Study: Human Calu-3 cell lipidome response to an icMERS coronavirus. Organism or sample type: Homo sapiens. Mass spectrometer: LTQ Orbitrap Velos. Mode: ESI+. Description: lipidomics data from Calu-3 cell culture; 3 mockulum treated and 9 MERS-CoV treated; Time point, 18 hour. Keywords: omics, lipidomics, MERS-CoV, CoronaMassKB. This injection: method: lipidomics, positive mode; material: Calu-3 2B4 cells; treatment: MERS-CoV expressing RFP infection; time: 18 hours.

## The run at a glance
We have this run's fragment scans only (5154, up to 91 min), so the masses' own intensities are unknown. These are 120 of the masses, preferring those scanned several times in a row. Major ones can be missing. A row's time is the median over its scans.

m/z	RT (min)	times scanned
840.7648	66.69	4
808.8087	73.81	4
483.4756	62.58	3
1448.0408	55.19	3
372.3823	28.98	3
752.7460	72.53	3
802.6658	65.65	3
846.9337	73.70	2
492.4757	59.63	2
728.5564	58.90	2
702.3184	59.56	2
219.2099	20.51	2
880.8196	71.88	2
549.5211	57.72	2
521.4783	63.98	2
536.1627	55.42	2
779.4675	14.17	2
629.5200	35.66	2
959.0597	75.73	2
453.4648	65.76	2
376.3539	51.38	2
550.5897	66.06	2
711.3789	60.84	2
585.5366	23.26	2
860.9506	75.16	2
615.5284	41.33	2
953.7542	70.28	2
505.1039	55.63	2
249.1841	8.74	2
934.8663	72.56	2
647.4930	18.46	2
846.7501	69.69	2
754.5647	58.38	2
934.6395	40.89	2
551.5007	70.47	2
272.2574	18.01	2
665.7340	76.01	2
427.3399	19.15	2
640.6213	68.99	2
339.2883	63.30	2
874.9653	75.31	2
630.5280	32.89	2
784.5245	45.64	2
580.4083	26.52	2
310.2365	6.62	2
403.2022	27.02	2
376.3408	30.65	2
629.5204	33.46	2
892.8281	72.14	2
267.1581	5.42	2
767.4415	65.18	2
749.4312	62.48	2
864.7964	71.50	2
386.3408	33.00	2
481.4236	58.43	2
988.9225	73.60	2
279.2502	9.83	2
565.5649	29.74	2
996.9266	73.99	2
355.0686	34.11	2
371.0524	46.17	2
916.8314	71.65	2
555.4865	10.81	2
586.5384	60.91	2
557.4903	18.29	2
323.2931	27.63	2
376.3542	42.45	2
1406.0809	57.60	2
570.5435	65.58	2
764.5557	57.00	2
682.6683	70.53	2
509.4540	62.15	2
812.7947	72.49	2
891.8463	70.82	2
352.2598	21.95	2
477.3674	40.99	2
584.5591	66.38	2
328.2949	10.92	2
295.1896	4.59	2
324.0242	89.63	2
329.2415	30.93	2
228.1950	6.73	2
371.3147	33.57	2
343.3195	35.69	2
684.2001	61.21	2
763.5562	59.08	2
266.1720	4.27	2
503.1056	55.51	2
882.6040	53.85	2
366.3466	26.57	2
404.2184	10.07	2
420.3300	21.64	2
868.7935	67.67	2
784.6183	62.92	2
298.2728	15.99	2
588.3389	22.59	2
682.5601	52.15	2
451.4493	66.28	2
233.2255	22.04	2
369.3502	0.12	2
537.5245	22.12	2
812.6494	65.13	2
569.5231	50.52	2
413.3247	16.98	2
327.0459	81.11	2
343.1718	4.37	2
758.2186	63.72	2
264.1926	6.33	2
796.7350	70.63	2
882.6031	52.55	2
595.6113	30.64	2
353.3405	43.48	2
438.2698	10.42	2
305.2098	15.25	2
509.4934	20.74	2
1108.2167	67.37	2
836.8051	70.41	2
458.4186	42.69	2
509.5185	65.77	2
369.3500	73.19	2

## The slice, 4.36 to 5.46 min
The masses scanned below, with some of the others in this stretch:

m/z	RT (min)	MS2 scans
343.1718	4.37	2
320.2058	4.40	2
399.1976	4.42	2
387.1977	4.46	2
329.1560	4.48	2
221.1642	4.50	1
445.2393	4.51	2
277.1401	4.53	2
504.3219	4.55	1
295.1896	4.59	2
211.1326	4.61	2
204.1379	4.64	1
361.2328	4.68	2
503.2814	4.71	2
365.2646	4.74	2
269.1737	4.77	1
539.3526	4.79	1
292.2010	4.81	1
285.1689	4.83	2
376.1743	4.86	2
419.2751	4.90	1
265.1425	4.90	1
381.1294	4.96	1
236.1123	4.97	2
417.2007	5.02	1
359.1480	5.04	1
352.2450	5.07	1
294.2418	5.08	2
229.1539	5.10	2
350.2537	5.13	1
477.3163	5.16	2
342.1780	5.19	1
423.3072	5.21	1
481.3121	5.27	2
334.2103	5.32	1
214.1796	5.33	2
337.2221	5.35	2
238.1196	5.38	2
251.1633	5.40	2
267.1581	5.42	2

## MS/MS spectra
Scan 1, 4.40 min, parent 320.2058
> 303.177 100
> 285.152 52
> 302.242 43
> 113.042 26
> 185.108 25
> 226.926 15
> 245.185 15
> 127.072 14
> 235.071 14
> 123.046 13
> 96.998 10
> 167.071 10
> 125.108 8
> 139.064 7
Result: The ion is C15H30NO6+. This scan alone may not settle the call. Some main peaks are unassigned, so the spectrum may be mixed.

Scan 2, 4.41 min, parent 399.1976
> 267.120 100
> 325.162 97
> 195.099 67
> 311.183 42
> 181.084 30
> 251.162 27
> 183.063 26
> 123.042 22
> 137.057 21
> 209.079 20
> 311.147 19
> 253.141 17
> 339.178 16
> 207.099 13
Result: Neutral losses: C2H4O2 to 339.178, C6H10O4 to 253.141. Formula: undetermined. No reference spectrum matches.

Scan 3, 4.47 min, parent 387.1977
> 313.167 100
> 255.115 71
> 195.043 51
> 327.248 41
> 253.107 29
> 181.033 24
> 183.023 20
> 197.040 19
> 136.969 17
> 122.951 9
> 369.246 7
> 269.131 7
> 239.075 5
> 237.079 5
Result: Best ion formula, uncertain: C17H32NaO8+. This scan alone may not settle the call.

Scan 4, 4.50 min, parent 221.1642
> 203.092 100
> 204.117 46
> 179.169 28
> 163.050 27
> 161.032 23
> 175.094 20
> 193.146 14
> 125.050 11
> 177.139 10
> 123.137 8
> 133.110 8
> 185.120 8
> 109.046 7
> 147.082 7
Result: Best ion formula, uncertain: C13H21N2O+. This scan alone may not settle the call. Some main peaks are unassigned, so the spectrum may be mixed.

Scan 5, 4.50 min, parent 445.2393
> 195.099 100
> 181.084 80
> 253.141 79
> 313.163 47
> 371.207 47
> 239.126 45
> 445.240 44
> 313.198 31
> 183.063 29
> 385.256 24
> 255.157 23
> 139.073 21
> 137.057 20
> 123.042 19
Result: Best ion formula, uncertain: C20H38NaO9+. Estimated probability 0.69.
Peak assignments: 123.042: C5H8NaO2+ | 137.057: C6H10NaO2+ | 139.073: C6H12NaO2+ | 181.084: C8H14NaO3+ | 183.063: C7H12NaO4+ | 195.099: C9H16NaO3+ | 239.126: C11H20NaO4+ | 253.141: C12H22NaO4+ | 255.157: C12H24NaO4+ | 313.163: C14H26NaO6+ | 313.198: C15H30NaO5+ | 371.207: C19H31O7+ | 445.240: C20H38NaO9+ (precursor)

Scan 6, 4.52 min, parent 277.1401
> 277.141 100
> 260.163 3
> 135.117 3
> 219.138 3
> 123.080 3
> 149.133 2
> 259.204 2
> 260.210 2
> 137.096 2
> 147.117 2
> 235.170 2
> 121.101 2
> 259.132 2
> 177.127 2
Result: Best ion formula, uncertain: C14H22NaO4+. This scan alone may not settle the call. Estimated probability 0.73.
Peak assignments: 121.101: C9H13+ | 123.080: C8H11O+ | 135.117: C10H15+ | 137.096: C9H13O+ | 147.117: C11H15+ | 149.133: C11H17+ | 177.127: C12H17O+ | 219.138: C14H19O2+ | 277.141: C14H22NaO4+ (precursor)

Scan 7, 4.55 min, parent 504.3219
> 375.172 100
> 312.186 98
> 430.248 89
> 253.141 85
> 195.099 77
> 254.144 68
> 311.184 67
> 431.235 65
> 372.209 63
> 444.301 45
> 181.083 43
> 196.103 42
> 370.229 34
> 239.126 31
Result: Best ion formula, uncertain: C29H47NO4P+. This scan alone may not settle the call.

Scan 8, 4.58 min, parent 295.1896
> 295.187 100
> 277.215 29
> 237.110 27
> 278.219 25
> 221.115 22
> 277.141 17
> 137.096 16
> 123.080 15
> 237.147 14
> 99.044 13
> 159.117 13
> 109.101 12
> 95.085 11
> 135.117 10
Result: Best ion formula, uncertain: C17H27O4+. This scan alone may not settle the call.

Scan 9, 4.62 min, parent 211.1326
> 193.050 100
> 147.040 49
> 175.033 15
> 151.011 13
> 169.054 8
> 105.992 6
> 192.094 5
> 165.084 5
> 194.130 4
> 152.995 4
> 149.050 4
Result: The ion is C12H19O3+. This scan alone may not settle the call. Some main peaks are unassigned, so the spectrum may be mixed.

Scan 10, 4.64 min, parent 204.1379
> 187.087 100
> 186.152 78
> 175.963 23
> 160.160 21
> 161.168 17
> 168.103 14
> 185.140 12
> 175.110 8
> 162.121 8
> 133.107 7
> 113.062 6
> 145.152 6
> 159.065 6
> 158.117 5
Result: Best ion formula, uncertain: C13H18NO+. This scan alone may not settle the call. Some main peaks are unassigned, so the spectrum may be mixed.

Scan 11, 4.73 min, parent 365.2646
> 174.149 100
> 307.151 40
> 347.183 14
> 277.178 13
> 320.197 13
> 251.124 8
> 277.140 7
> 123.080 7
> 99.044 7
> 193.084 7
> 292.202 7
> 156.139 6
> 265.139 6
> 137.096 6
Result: Fragments with one fitting formula: 137.096 C9H13O+, 123.080 C8H11O+. Formula: undetermined. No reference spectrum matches.

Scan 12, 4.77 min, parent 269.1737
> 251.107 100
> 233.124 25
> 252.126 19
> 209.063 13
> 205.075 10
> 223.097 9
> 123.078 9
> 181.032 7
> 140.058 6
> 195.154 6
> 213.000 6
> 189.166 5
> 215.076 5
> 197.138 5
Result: The ion is C15H25O4+. This scan alone may not settle the call. Some main peaks are unassigned, so the spectrum may be mixed.

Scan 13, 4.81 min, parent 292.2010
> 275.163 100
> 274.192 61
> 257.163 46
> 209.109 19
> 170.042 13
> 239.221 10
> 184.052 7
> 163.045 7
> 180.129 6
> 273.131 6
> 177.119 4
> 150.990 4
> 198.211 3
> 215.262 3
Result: Best ion formula, uncertain: C16H26N3O2+.

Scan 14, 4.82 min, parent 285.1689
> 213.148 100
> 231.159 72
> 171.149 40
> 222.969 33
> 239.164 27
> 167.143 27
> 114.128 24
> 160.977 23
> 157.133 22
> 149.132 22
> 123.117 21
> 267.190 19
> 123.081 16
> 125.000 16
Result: The ion is C15H25O5+. This scan alone may not settle the call. Estimated probability 0.96.
Peak assignments: 123.081: C8H11O+ | 123.117: C9H15+ | 149.132: C11H17+ | 167.143: C11H19O+ | 213.148: C12H21O3+ (loss of C3H4O2) | 231.159: C12H23O4+ (loss of C3H2O) | 239.164: C14H23O3+ (loss of CH2O2)
Ranked candidates for C15H24O5 [M+H]+: Dihydroartemisinin, CC1CCC2C(C)C(O)OC3OC4(C)CCC1C32OO4, p=24% | none of these, p=76%

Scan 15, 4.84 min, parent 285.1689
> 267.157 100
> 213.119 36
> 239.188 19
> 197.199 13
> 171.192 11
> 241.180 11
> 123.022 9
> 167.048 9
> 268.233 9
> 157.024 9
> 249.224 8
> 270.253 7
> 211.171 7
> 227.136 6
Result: Best ion formula, uncertain: C15H25O5+.

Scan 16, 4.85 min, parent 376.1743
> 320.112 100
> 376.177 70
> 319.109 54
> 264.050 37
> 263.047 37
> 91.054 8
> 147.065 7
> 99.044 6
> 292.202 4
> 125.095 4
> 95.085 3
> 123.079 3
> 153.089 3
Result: Best ion formula, uncertain: C20H26NO6+. This scan alone may not settle the call. Estimated probability 0.70.
Peak assignments: 91.054: C7H7+ | 99.044: C5H7O2+ | 147.065: C6H11O4+ | 264.050: C12H10NO6+ | 320.112: C16H18NO6+ (loss of C4H8) | 376.177: C20H26NO6+ (precursor)

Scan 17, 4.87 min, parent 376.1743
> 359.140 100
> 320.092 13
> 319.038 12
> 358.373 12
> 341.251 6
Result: Best ion formula, uncertain: C20H26NO6+. This scan alone may not settle the call.

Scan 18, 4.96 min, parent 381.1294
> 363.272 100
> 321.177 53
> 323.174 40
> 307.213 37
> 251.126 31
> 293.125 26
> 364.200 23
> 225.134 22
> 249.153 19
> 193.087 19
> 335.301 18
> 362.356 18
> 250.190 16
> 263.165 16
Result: Best ion formula, uncertain: C20H22NaO6+. Some main peaks are unassigned, so the spectrum may be mixed.

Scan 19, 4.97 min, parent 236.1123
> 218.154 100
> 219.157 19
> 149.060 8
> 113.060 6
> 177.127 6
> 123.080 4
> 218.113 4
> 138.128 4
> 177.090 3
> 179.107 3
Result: Best ion formula, uncertain: C9H18NO6+. This scan alone may not settle the call.

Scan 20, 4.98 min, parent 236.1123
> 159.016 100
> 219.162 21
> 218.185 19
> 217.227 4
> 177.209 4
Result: Best ion formula, uncertain: C9H18NO6+. This scan alone may not settle the call. Some main peaks are unassigned, so the spectrum may be mixed.

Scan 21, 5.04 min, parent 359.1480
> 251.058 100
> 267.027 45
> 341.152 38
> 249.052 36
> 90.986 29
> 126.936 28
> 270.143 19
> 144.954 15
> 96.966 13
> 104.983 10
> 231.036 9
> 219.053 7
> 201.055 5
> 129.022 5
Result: Best ion formula, uncertain: C20H23O6+. This scan alone may not settle the call. Some main peaks are unassigned, so the spectrum may be mixed.

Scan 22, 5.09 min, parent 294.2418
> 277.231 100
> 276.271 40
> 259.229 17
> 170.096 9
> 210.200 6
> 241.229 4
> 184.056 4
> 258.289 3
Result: The ion is C18H32NO2+. This scan alone may not settle the call. Some main peaks are unassigned, so the spectrum may be mixed.

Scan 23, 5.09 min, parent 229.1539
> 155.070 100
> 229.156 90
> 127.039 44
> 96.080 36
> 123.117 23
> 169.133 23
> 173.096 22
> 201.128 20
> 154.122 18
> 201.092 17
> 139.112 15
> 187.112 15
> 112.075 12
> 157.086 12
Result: The ion is C11H21N2O3+. This scan alone may not settle the call. Estimated probability 0.91.
Peak assignments: 96.080: C6H10N+ | 112.075: C6H10NO+ | 123.117: C9H15+ | 127.039: C6H7O3+ | 139.112: C9H15O+ (loss of C2H6N2O2) | 154.122: C9H16NO+ (loss of C2H5NO2) | 155.070: C8H11O3+ (loss of C3H10N2) | 157.086: C8H13O3+ (loss of C3H8N2) | 169.133: C9H17N2O+ (loss of C2H4O2) | 229.156: C11H21N2O3+ (precursor)

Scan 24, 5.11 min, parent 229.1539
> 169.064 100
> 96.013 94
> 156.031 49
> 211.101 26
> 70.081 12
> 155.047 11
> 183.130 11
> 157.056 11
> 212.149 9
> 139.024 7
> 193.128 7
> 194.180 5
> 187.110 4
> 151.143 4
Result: The ion is C11H21N2O3+. This scan alone may not settle the call. Some main peaks are unassigned, so the spectrum may be mixed.

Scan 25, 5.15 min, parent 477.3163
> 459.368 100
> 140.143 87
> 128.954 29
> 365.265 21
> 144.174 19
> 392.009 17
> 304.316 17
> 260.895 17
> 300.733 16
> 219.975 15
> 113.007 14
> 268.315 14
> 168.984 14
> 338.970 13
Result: Fragments with one fitting formula: 144.174 C9H22N+, 140.143 C9H18N+. Formula: undetermined. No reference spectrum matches.

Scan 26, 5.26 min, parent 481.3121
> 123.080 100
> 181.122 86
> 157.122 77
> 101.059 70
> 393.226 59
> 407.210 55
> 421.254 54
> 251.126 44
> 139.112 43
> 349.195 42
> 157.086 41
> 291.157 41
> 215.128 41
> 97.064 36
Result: Fragments with one fitting formula: 157.086 C8H13O3+, 123.080 C8H11O+. Formula: undetermined. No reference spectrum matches.

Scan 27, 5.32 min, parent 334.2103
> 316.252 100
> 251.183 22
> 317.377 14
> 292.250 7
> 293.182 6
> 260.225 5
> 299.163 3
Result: Best ion formula, uncertain: C18H28N3O3+. This scan alone may not settle the call. Some main peaks are unassigned, so the spectrum may be mixed.

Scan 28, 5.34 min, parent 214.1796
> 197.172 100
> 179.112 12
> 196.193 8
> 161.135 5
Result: Best ion formula, uncertain: C12H24NO2+. This scan alone may not settle the call. Some main peaks are unassigned, so the spectrum may be mixed.

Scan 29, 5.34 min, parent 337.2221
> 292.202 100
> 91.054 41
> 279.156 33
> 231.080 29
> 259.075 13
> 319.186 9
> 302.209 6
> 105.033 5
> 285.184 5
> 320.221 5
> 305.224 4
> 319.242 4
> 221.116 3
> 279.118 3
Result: Neutral losses: CH3NO to 292.202. Fragments with one fitting formula: 91.054 C7H7+. Often a marker: 91.054 (benzyl or tropylium); isomers are possible. Formula: undetermined. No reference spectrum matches.

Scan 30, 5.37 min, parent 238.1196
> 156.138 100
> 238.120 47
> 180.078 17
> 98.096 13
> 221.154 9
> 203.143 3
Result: Fragments with one fitting formula: 156.138 C9H18NO+, 98.096 C6H12N+. Tentative formulas, best first: C9H21NO4P+ 0.38. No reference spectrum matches.

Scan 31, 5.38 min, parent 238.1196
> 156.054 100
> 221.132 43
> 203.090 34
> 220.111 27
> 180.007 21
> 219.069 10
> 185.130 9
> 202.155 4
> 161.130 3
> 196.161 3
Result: Best ion formula, uncertain: C11H21KNO2+. This ion alone may not settle the call.

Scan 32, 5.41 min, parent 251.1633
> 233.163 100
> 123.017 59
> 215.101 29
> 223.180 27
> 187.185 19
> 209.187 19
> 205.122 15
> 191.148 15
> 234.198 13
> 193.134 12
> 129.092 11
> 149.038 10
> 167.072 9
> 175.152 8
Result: Best ion formula, uncertain: C15H23O3+. Some main peaks are unassigned, so the spectrum may be mixed.

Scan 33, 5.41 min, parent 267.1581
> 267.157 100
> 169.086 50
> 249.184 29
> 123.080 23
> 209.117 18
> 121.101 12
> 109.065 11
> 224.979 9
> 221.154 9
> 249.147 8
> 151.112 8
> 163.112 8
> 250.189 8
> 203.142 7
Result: Neutral losses: CH2O2 to 221.154, CH2O2 + H2O to 203.142, C6H10O4 to 121.101. Fragments with one fitting formula: 163.112 C11H15O+, 151.112 C10H15O+, 123.080 C8H11O+, 121.101 C9H13+. Formula: undetermined. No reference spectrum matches.

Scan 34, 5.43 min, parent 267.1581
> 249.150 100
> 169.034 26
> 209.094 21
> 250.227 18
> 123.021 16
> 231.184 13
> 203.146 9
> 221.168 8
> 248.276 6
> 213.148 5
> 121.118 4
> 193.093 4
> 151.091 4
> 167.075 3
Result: Best ion formula, uncertain: C15H23O4+.

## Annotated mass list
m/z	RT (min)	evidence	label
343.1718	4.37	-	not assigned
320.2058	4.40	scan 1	probably C15H30NO6+ (the spectrum may be mixed)
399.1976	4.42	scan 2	not assigned
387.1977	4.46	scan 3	tentatively C17H32NaO8+
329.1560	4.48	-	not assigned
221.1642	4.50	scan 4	tentatively C13H21N2O+ (the spectrum may be mixed)
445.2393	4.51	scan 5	tentatively C20H38NaO9+
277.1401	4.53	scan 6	tentatively C14H22NaO4+
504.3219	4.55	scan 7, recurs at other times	tentatively C29H47NO4P+ (perhaps background, or a peak's tail)
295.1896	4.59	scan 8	tentatively C17H27O4+
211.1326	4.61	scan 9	probably C12H19O3+ (the spectrum may be mixed)
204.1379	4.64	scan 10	tentatively C13H18NO+ (the spectrum may be mixed)
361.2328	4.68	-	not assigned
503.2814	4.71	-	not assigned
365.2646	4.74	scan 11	not assigned
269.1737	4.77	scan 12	probably C15H25O4+ (the spectrum may be mixed)
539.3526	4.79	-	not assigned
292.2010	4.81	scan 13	tentatively C16H26N3O2+
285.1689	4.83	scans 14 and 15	probably C15H25O5+
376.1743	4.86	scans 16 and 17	tentatively C20H26NO6+
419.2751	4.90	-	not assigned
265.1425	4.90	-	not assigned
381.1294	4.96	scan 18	tentatively C20H22NaO6+ (the spectrum may be mixed)
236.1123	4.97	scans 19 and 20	tentatively C9H18NO6+
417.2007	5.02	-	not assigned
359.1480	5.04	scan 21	tentatively C20H23O6+ (the spectrum may be mixed)
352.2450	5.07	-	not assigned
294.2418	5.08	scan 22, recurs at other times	probably C18H32NO2+ (the spectrum may be mixed) (perhaps background, or a peak's tail)
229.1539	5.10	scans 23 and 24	probably C11H21N2O3+
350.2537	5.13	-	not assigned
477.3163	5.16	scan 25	not assigned
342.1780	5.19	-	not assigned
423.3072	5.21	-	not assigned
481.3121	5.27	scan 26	not assigned
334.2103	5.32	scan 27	tentatively C18H28N3O3+ (the spectrum may be mixed)
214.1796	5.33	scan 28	tentatively C12H24NO2+ (the spectrum may be mixed)
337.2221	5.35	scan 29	not assigned
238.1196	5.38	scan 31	tentatively C11H21KNO2+
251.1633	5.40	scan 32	tentatively C15H23O3+ (the spectrum may be mixed)
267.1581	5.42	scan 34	tentatively C15H23O4+